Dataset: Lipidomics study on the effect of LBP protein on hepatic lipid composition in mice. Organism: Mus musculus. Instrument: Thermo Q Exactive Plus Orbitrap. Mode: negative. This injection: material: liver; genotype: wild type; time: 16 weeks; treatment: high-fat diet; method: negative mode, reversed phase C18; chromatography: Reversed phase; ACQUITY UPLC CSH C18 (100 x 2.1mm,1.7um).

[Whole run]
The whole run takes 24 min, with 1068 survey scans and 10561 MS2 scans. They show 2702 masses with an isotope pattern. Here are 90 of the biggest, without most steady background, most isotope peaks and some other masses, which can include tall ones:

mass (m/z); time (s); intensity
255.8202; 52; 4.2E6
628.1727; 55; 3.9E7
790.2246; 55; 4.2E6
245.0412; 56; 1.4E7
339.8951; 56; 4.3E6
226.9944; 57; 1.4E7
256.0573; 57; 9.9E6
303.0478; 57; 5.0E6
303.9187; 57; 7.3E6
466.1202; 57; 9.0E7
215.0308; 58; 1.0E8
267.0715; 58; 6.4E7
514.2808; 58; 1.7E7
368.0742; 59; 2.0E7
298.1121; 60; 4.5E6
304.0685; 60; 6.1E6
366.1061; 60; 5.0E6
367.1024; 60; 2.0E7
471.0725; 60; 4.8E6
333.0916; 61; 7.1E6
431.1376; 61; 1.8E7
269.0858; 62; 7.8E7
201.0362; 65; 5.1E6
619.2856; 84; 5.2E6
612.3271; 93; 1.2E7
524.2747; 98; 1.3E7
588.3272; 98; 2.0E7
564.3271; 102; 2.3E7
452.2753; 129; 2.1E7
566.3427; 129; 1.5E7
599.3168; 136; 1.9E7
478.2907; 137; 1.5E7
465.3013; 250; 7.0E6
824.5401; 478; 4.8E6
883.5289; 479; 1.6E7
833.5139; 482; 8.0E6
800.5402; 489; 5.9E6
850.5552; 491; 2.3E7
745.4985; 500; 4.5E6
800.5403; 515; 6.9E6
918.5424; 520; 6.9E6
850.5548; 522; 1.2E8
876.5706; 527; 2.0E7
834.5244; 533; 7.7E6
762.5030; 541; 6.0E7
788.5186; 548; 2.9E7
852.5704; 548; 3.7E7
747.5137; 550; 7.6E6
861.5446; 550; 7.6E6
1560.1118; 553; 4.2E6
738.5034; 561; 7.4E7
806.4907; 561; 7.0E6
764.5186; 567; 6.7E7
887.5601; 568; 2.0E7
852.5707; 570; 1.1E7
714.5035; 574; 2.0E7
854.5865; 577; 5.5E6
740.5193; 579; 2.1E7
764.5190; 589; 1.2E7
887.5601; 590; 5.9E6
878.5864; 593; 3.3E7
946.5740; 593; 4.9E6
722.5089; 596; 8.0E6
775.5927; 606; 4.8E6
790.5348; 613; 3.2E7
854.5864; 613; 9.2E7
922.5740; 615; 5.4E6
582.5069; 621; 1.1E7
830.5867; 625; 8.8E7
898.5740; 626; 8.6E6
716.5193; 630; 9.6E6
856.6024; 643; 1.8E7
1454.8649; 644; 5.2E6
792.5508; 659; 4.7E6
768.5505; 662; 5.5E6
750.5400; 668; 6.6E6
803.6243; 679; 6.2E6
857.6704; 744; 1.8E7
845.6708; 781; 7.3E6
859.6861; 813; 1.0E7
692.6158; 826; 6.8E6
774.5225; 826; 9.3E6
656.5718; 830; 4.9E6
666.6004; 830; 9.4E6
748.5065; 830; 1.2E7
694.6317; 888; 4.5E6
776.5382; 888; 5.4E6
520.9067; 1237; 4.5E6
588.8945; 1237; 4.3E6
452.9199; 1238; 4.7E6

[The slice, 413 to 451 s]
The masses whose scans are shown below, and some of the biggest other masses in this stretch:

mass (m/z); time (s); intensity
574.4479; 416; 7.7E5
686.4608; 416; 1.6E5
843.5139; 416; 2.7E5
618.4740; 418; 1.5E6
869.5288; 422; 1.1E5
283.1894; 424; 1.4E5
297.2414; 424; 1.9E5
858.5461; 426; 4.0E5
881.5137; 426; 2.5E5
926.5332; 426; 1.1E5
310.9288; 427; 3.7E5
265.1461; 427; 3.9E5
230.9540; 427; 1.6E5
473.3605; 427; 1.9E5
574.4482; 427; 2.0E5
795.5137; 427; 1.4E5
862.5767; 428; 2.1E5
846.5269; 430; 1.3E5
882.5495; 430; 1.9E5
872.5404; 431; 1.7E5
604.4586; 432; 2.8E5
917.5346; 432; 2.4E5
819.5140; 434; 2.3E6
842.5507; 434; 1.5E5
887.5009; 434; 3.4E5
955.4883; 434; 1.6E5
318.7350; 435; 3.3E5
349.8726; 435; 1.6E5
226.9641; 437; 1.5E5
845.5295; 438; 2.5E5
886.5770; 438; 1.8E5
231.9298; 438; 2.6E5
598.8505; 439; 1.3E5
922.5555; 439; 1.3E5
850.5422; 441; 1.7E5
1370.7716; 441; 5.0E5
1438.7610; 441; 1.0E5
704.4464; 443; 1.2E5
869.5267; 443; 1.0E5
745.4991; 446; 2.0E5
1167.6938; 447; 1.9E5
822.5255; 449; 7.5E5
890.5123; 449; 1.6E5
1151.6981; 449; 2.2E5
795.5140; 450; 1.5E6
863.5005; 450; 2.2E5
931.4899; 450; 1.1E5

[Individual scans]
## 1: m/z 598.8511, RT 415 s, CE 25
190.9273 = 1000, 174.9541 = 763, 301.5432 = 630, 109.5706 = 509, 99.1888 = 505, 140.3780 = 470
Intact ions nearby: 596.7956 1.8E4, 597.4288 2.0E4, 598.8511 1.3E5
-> Reads as inorganic or metal-containing ion. A better scan would help confirm this. Confidence 0.78.

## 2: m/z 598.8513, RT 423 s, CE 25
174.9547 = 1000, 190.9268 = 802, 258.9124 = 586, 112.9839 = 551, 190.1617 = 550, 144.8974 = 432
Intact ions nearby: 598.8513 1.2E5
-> Reads as inorganic or metal-containing ion. Confidence 0.80.

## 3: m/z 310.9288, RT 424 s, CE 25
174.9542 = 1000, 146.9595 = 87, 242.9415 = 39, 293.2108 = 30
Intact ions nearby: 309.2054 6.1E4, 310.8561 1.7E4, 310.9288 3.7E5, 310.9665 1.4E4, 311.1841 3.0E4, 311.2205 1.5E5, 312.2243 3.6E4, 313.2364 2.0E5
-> Reads as inorganic or metal-containing ion. Confidence 0.80.

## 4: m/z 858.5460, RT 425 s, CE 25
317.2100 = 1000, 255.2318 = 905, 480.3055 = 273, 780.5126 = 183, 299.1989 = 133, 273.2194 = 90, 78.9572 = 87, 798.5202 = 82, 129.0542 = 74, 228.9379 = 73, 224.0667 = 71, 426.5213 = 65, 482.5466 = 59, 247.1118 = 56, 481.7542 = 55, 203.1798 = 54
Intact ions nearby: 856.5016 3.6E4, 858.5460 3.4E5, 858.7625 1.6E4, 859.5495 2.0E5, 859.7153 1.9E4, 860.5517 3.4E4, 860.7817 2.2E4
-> Assigned product ions: 780.5126 C43H75NO9P-, 480.3055 C23H47NO7P-, 317.2100 C20H29O3-, 255.2318 C16H31O2-. A weak lead: PC 36:4;O2, C44H80NO10P, [M+HCOO]-. Confidence 0.61.

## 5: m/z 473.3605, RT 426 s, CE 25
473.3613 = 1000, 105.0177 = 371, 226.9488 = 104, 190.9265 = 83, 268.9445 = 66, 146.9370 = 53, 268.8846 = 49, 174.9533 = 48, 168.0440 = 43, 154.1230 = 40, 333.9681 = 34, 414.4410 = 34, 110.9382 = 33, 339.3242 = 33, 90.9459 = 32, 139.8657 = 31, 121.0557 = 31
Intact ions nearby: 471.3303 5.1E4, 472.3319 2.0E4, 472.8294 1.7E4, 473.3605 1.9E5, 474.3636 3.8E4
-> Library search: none. Candidate ion formulas, none certain: C24H50N4O3P- 0.38.

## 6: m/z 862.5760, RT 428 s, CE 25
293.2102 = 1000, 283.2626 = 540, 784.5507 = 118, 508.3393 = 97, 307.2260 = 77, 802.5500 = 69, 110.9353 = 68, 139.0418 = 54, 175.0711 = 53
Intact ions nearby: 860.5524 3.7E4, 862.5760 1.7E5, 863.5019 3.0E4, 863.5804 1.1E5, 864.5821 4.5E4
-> Peaks explained: 293.2102 C18H29O3-, 283.2626 C18H35O2-. A weak lead: PC 36:2;O2, C44H84NO10P, [M+HCOO]-. Confidence 0.52.

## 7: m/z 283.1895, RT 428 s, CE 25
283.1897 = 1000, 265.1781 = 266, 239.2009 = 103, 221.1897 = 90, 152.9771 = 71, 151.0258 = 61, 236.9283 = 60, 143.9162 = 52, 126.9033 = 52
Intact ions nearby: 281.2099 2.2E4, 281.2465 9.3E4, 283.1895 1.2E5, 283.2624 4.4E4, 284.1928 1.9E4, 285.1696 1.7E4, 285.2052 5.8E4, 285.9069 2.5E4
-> Fragments: 265.1781 C16H25O3-, 221.1897 C15H25O-. Best ion formula, uncertain: C16H27O4-.

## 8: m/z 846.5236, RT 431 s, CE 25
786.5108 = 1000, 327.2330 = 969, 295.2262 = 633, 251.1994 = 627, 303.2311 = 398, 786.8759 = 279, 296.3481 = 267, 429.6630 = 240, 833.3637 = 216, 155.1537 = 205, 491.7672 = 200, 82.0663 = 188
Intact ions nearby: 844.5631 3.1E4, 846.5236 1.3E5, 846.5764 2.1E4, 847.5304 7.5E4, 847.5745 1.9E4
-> Best ion formula, uncertain: C47H77NO10P-.

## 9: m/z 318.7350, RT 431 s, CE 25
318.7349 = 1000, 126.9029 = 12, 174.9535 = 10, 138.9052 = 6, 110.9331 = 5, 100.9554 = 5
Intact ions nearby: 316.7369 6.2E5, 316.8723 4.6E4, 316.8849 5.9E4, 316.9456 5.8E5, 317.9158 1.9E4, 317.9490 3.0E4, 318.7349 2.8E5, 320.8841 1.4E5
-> Reads as inorganic or metal-containing ion. Confidence 0.65.

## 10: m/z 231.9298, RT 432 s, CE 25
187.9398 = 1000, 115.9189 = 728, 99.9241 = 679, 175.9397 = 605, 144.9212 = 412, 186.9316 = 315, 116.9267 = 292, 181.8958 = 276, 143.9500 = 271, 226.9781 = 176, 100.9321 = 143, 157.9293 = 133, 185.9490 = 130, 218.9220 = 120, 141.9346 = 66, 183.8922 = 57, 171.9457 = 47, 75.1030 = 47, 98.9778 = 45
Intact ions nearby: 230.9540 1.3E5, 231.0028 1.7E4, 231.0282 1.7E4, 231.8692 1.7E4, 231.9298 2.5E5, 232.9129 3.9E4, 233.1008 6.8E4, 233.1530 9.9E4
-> Reads as inorganic or metal-containing ion. Confidence 0.80.

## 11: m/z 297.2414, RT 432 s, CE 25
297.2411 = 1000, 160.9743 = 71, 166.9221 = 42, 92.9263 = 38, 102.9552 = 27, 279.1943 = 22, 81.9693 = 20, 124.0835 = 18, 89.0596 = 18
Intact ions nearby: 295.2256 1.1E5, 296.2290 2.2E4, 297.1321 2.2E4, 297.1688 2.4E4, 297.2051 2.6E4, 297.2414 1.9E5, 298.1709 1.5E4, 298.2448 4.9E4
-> Best ion formula, uncertain: C18H33O3-.

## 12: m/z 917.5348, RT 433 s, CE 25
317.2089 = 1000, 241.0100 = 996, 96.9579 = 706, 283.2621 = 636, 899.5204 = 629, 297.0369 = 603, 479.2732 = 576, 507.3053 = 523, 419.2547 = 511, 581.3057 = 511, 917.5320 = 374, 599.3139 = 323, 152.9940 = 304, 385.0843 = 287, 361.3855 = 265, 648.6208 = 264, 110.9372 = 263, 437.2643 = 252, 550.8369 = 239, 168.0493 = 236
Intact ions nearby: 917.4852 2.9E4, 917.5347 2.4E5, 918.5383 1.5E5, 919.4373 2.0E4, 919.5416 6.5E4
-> Fragments: 899.5204 C47H80O14P-, 317.2089 C20H29O3-, 283.2621 C18H35O2-, 241.0100 C6H10O8P-. Lipid PI 38:4;O2 (C47H83O15P, [M-H]-); chains and positions are not fixed. Confidence 0.91.

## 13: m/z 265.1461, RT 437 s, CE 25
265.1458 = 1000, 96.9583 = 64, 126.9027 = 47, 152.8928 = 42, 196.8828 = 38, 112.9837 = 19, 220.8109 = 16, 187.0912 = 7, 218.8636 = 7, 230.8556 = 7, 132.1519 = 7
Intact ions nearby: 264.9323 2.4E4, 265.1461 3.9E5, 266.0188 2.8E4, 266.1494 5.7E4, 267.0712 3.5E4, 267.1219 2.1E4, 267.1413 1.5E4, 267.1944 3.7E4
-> Reads as inorganic or metal-containing ion. Confidence 0.80.

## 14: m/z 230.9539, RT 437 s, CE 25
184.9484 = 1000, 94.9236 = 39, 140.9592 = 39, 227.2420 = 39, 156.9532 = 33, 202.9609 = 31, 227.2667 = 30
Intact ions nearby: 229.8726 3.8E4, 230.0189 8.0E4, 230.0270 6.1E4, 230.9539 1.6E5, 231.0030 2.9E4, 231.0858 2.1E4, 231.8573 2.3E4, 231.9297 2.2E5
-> Reads as inorganic or metal-containing ion. Confidence 0.80.

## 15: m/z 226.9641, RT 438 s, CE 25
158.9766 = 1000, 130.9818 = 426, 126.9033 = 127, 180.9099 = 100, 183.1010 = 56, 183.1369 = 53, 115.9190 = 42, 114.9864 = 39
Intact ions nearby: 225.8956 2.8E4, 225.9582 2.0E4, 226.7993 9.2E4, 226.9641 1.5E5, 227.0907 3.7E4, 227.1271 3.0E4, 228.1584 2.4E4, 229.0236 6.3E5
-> Reads as inorganic or metal-containing ion. Confidence 0.80. The spectrum may be mixed.

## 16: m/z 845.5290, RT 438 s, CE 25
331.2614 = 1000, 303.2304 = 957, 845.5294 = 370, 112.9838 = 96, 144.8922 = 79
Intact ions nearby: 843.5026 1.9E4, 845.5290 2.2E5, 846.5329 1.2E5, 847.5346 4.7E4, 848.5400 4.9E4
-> Ion formula C48H78O10P-; adduct and structure open. Confidence 1.00. Likely class: Glycerophospholipids.

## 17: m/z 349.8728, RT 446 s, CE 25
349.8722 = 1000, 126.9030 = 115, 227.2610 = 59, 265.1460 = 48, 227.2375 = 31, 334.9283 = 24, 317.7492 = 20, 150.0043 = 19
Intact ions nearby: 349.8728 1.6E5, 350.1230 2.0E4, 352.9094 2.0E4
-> Reads as inorganic or metal-containing ion. A better scan would help confirm this. Confidence 0.78.

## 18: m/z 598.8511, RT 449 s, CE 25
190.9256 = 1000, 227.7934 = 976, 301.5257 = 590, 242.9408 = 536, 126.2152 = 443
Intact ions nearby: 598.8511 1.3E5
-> Reads as inorganic or metal-containing ion. A better scan would help confirm this. Confidence 0.78.

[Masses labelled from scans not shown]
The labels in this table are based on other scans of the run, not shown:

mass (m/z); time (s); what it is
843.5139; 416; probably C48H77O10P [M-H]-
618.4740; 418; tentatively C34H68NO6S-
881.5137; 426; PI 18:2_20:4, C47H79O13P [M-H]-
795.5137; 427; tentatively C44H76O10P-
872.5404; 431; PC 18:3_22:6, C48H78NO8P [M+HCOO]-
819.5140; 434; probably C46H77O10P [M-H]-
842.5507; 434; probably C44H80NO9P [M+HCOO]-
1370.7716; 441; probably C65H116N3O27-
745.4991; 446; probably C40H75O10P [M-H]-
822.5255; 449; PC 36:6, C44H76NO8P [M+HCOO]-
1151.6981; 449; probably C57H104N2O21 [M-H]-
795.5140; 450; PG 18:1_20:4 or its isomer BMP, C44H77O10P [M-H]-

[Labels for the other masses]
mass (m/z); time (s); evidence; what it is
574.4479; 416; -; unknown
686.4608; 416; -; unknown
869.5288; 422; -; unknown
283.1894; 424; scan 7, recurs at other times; tentatively C16H27O4- (perhaps background, or a peak's tail)
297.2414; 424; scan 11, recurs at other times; tentatively C18H33O3- (perhaps background, or a peak's tail)
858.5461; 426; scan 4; tentatively PC 36:4;O2, C44H80NO10P [M+HCOO]-
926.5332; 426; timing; probably [M+HCOO+HCOONa]- of the molecule that gives 858.5461 (tentatively PC 36:4;O2)
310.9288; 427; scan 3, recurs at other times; probably an inorganic or metal-containing ion (perhaps background, or a peak's tail)
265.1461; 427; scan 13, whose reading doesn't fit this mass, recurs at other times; unknown (perhaps background, or a peak's tail)
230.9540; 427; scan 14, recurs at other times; probably an inorganic or metal-containing ion (perhaps background, or a peak's tail)
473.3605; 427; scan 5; unknown
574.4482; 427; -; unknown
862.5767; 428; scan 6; tentatively PC 36:2;O2, C44H84NO10P [M+HCOO]-
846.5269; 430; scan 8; tentatively C47H77NO10P-
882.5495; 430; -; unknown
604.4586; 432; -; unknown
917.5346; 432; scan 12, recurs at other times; PI 38:4;O2, C47H83O15P [M-H]- (perhaps background, or a peak's tail)
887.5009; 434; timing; probably [M-H+HCOONa]- of the molecule that gives 819.5140 (C46H77O10P)
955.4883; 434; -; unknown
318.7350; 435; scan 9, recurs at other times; probably an inorganic or metal-containing ion (perhaps background, or a peak's tail)
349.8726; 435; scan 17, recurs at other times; probably an inorganic or metal-containing ion (perhaps background, or a peak's tail)
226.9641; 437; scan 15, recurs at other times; probably an inorganic or metal-containing ion (perhaps background, or a peak's tail)
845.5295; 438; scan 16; C48H78O10P-
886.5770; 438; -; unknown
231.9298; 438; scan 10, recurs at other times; probably an inorganic or metal-containing ion (perhaps background, or a peak's tail)
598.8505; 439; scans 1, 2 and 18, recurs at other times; probably an inorganic or metal-containing ion (perhaps background, or a peak's tail)
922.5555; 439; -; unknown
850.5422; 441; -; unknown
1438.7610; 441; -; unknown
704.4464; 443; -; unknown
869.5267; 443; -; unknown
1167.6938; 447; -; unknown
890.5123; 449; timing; probably [M+HCOO+HCOONa]- of the molecule that gives 822.5255 (PC 36:6)
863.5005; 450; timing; probably [M-H+HCOONa]- of the molecule that gives 795.5140 (PG 18:1_20:4 or its isomer BMP)
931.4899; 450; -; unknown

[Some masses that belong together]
- At 426 s, 2 masses probably come from one molecule, tentatively PC 36:4;O2 (C44H80NO10P): 858.5461 [M+HCOO]- and 926.5332 [M+HCOO+HCOONa]-.
- At 434 s, 2 masses probably come from one molecule, C46H77O10P: 819.5140 [M-H]- and 887.5009 [M-H+HCOONa]-.
- At 449 s, 2 masses probably come from one molecule, PC 36:6 (C44H76NO8P): 822.5255 [M+HCOO]- and 890.5123 [M+HCOO+HCOONa]-.
- At 450 s, 2 masses probably come from one molecule, PG 18:1_20:4 or its isomer BMP (C44H77O10P): 795.5140 [M-H]- and 863.5005 [M-H+HCOONa]-.